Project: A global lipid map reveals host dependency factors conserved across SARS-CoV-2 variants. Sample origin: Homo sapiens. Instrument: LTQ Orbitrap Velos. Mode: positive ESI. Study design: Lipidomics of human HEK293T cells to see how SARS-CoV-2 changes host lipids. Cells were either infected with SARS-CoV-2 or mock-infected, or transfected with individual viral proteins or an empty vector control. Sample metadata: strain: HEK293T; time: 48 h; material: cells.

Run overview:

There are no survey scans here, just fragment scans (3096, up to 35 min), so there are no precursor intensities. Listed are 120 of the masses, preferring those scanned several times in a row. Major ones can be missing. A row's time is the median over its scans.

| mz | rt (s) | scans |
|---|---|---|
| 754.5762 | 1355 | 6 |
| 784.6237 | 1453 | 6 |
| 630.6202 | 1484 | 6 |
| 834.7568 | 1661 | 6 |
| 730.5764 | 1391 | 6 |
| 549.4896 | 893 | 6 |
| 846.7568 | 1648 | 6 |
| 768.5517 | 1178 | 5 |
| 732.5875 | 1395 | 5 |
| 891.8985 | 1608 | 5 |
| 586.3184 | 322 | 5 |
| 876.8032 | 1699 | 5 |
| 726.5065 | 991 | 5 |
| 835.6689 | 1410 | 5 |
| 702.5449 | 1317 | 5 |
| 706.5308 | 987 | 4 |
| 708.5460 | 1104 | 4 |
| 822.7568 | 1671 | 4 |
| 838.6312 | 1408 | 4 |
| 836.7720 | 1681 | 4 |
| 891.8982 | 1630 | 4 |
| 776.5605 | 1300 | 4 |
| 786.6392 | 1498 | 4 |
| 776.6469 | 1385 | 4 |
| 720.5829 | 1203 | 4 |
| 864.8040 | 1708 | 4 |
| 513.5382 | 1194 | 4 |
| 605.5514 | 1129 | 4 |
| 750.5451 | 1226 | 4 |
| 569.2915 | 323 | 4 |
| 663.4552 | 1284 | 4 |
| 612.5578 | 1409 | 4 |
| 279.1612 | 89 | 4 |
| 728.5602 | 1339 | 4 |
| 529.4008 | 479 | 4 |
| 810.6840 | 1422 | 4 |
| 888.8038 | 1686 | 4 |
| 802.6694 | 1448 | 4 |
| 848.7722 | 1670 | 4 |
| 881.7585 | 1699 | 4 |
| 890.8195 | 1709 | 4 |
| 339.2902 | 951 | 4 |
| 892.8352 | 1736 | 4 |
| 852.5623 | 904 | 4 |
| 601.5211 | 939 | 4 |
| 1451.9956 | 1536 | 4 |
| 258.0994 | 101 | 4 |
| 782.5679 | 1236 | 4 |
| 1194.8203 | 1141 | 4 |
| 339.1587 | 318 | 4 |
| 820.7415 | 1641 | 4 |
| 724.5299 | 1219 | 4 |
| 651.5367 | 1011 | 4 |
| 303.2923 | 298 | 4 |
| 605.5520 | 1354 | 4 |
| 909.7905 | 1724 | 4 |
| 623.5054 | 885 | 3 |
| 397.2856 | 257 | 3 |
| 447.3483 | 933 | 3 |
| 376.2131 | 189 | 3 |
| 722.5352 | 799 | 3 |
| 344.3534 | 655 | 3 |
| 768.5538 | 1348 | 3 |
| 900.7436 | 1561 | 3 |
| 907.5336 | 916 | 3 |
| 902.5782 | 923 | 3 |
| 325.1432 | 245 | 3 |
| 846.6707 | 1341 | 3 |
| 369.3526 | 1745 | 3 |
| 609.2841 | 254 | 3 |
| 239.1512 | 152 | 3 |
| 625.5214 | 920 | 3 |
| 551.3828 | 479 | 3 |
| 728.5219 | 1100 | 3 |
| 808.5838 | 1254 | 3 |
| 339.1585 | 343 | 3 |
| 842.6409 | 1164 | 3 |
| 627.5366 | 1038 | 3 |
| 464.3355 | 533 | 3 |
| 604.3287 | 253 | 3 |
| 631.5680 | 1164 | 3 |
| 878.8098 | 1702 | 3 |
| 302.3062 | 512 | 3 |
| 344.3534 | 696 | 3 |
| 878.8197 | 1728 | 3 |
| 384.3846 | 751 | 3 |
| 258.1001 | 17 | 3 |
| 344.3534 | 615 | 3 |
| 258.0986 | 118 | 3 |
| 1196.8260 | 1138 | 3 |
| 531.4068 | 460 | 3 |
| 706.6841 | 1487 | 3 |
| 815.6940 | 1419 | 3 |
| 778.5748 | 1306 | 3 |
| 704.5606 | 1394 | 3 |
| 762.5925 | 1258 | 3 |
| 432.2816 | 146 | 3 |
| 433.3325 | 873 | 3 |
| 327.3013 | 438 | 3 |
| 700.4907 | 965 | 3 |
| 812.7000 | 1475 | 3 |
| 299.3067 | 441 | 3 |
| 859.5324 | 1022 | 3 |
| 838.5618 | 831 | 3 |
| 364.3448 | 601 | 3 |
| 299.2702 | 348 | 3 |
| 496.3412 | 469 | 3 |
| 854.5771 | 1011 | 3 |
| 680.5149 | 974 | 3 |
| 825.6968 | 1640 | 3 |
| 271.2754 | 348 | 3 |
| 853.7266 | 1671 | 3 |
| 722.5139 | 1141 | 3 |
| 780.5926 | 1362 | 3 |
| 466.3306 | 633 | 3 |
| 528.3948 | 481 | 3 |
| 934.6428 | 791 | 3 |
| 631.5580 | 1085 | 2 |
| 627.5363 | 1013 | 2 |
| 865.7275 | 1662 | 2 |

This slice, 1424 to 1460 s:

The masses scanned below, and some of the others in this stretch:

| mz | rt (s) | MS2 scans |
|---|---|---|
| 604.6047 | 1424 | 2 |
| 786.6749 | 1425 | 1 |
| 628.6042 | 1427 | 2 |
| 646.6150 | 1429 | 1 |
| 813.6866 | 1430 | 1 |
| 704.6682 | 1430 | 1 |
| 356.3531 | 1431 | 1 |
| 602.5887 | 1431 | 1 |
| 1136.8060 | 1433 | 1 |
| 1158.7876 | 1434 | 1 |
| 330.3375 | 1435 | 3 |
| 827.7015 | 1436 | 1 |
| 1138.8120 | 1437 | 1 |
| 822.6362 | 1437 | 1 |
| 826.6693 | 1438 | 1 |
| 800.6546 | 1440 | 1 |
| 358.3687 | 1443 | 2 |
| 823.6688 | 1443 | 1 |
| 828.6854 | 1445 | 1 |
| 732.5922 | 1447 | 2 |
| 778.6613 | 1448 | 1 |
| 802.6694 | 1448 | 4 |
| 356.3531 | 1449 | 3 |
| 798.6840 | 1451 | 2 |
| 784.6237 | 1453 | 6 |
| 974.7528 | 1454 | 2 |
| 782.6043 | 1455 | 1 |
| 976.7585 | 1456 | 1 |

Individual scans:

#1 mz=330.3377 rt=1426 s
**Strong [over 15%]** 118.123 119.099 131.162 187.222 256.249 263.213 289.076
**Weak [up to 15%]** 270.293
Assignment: Ion formula probably C20H44NO2+. Some main peaks are unassigned, so the spectrum may be mixed.

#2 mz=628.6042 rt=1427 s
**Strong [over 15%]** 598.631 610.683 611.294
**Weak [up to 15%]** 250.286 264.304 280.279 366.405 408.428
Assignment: Likely inorganic or metal-containing ion. (p = 0.80)

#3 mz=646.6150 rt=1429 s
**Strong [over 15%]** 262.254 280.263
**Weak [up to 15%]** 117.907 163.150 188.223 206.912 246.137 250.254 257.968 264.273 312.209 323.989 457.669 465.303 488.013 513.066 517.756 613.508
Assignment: Ion C42H80NO3+, likely [M+H]+ of C42H79NO3; structure open. This scan alone may not settle the call. (p = 0.88).
Peak formulas, by exact mass:
  280.263 = C18H34NO+
  262.254 = C18H32N+
  250.254 = C17H32N+

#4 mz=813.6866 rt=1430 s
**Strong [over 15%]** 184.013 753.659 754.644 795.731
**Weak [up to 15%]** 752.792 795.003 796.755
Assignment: Ion C47H94N2O6P+, likely [M+H]+ of C47H93N2O6P; structure open. (p = 0.80) Class: Sphingolipids. This scan alone may not settle the call.

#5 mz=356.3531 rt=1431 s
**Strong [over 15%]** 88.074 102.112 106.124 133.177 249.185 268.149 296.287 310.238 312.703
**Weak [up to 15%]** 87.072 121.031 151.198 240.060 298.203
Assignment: Composition C22H46NO2+; not identified further. Some main peaks are unassigned, so the spectrum may be mixed.

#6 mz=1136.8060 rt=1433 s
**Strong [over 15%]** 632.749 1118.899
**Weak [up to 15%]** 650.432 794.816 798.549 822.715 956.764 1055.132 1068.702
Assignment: Ion formula probably C60H114NO18+. This scan alone may not settle the call. Some main peaks are unassigned, so the spectrum may be mixed.

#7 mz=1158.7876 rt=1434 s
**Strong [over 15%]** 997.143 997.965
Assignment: Ion formula probably C60H113NNaO18+. This ion alone may not settle the call. Some main peaks are unassigned, so the spectrum may be mixed.

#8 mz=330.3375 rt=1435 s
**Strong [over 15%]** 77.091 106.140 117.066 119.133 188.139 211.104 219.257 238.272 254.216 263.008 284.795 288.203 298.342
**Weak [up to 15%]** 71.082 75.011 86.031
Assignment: Ion formula probably C20H44NO2+. Some main peaks are unassigned, so the spectrum may be mixed.

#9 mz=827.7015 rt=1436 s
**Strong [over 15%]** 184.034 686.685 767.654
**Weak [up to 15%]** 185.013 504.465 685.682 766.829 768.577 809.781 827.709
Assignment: Ion formula probably C48H96N2O6P+. This scan alone may not settle the call. Some main peaks are unassigned, so the spectrum may be mixed.

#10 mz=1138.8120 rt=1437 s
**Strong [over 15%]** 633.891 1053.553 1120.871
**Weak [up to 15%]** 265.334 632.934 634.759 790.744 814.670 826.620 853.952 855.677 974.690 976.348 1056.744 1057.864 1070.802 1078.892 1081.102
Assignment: Ion formula probably C60H114NO18+. What was isolated is the M+2 isotope of that ion.

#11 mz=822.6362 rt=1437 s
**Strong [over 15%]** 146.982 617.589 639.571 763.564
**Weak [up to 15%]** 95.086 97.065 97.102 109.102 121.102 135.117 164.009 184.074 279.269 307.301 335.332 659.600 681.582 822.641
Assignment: Ion C46H90NNaO7P+, likely [M+Na]+ of C46H90NO7P; structure open. (p = 0.74). Class: Glycerophospholipids.
Peak formulas, by exact mass:
  822.641 = precursor
  763.564 = C43H81NaO7P+ (loss of C3H9N)
  639.571 = C41H76NaO3+ (loss of C5H14NO4P)
  617.589 = C41H77O3+
  335.332 = C23H43O+
  307.301 = C21H39O+
  279.269 = C19H35O+
  164.009 = C2H8NNaO4P+
  146.982 = C2H5NaO4P+
  135.117 = C10H15+
  121.102 = C9H13+
  95.086 = C7H11+

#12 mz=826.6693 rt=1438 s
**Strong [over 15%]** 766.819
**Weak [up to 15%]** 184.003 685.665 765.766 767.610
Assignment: Ion formula probably C48H93NO7P+. This scan alone may not settle the call. Some main peaks are unassigned, so the spectrum may be mixed.

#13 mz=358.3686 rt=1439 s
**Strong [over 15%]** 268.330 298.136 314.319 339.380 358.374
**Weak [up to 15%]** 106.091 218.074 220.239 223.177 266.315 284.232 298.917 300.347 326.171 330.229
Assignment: Composition C22H48NO2+; not identified further. This scan alone may not settle the call.

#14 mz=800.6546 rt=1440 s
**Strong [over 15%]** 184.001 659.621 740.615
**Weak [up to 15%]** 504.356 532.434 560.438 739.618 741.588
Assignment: Elutes with scan 11, and the two masses fit one molecule, C46H90NO7P, as [M+Na]+ there and [M+H]+ here. So this ion is probably C46H91NO7P+.
Peak formulas, by exact mass:
  184.001 = C3H7NO6P+

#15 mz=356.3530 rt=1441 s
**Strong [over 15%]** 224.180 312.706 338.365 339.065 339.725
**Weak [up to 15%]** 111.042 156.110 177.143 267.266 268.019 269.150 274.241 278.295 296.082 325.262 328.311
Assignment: Ion formula probably C22H46NO2+. Some main peaks are unassigned, so the spectrum may be mixed.

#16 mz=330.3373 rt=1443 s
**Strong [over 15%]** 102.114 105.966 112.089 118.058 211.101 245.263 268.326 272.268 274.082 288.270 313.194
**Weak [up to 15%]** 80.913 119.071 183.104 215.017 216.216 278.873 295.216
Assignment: Ion formula probably C20H44NO2+. Some main peaks are unassigned, so the spectrum may be mixed.

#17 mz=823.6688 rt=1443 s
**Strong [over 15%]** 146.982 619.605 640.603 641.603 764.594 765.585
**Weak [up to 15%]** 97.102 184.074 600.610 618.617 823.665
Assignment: Ion C46H93N2NaO6P+, likely [M+Na]+ of C46H93N2O6P; structure open. (p = 0.92). Class: Sphingolipids.
Peak formulas, by exact mass:
  823.665 = precursor
  764.594 = C43H84NNaO6P+ (loss of C3H9N)
  146.982 = C2H5NaO4P+

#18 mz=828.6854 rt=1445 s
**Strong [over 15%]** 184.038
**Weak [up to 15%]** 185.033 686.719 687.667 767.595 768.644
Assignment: Ion C48H95NO7P+, likely [M+H]+ of C48H94NO7P; structure open. This scan alone may not settle the call. (p = 0.76).
Peak formulas, by exact mass:
  687.667 = C46H87O3+ (loss of C2H8NO4P)
  184.038 = C4H11NO5P+

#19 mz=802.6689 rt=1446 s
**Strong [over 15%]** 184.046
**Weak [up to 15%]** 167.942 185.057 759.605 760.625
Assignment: Ion formula probably C46H93NO7P+. This scan alone may not settle the call.

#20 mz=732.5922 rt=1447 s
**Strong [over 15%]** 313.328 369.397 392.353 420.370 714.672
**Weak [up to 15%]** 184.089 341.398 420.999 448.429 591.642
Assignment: Ion formula probably C41H83NO7P+.

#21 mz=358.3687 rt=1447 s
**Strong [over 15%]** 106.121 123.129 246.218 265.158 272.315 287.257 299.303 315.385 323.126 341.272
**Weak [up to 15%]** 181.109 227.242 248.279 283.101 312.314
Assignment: Ion formula probably C22H48NO2+.

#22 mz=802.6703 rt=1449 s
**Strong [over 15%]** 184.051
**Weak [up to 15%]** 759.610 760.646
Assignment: Ion formula probably C46H93NO7P+. This scan alone may not settle the call. (p = 0.85)

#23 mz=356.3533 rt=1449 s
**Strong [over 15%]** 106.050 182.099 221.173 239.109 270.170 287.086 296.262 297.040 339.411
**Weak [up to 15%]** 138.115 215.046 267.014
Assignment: Composition C22H46NO2+; not identified further. Some main peaks are unassigned, so the spectrum may be mixed.

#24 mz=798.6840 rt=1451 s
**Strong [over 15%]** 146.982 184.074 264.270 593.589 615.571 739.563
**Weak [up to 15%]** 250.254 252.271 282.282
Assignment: Ion formula probably C47H92NO8+. This scan alone may not settle the call.

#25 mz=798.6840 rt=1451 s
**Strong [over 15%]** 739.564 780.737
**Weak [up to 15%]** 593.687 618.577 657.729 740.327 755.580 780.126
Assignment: Ion formula probably C47H92NO8+. This scan alone may not settle the call. Some main peaks are unassigned, so the spectrum may be mixed.

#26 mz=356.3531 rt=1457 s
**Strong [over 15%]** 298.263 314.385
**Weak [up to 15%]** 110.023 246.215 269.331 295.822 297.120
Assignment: Composition C22H46NO2+; not identified further.

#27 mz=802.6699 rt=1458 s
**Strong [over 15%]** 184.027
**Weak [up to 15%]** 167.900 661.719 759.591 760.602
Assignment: Composition C46H93NO7P+; not identified further. This scan alone may not settle the call.

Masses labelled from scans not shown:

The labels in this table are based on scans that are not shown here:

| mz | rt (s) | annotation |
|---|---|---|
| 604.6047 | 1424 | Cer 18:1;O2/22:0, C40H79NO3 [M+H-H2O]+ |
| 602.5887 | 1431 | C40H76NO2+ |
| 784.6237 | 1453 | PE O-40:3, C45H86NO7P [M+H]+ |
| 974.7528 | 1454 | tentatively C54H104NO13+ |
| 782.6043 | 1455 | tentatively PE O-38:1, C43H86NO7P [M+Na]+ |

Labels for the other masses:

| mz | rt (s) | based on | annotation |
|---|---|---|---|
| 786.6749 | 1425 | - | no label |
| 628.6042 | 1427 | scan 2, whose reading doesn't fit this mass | no label |
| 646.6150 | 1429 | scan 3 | probably C42H79NO3 [M+H]+ |
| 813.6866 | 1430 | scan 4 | probably C47H93N2O6P [M+H]+ |
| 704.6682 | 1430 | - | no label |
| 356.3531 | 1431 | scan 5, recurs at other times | probably C22H46NO2+ (the spectrum may be mixed) (perhaps background, or a peak's tail) |
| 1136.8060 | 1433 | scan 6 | tentatively C60H114NO18+ (the spectrum may be mixed) |
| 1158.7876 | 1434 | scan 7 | tentatively C60H113NNaO18+ (the spectrum may be mixed) |
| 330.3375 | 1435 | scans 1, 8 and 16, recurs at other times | tentatively C20H44NO2+ (the spectrum may be mixed) (perhaps background, or a peak's tail) |
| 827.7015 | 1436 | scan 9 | tentatively C48H96N2O6P+ (the spectrum may be mixed) |
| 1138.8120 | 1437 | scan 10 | perhaps an isotope peak of C60H114NO18+ |
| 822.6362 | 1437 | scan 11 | probably C46H90NO7P [M+Na]+ |
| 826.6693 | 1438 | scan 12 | tentatively C48H93NO7P+ (the spectrum may be mixed) |
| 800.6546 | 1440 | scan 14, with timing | probably [M+H]+ of the molecule that gives 822.6362 (C46H90NO7P) |
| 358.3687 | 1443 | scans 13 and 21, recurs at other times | probably C22H48NO2+ (perhaps background, or a peak's tail) |
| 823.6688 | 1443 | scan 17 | probably C46H93N2O6P [M+Na]+ |
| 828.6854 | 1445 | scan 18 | probably C48H94NO7P [M+H]+ |
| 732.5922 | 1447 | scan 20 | tentatively C41H83NO7P+ |
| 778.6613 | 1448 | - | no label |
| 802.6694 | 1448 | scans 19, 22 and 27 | tentatively C46H93NO7P+ |
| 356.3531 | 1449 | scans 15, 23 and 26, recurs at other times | tentatively C22H46NO2+ (the spectrum may be mixed) (perhaps background, or a peak's tail) |
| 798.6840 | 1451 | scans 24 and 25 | tentatively C47H92NO8+ |
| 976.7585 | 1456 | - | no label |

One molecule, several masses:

- At 1437 s, 2 masses probably come from one molecule, C46H90NO7P: 822.6362 [M+Na]+ and 800.6546 [M+H]+.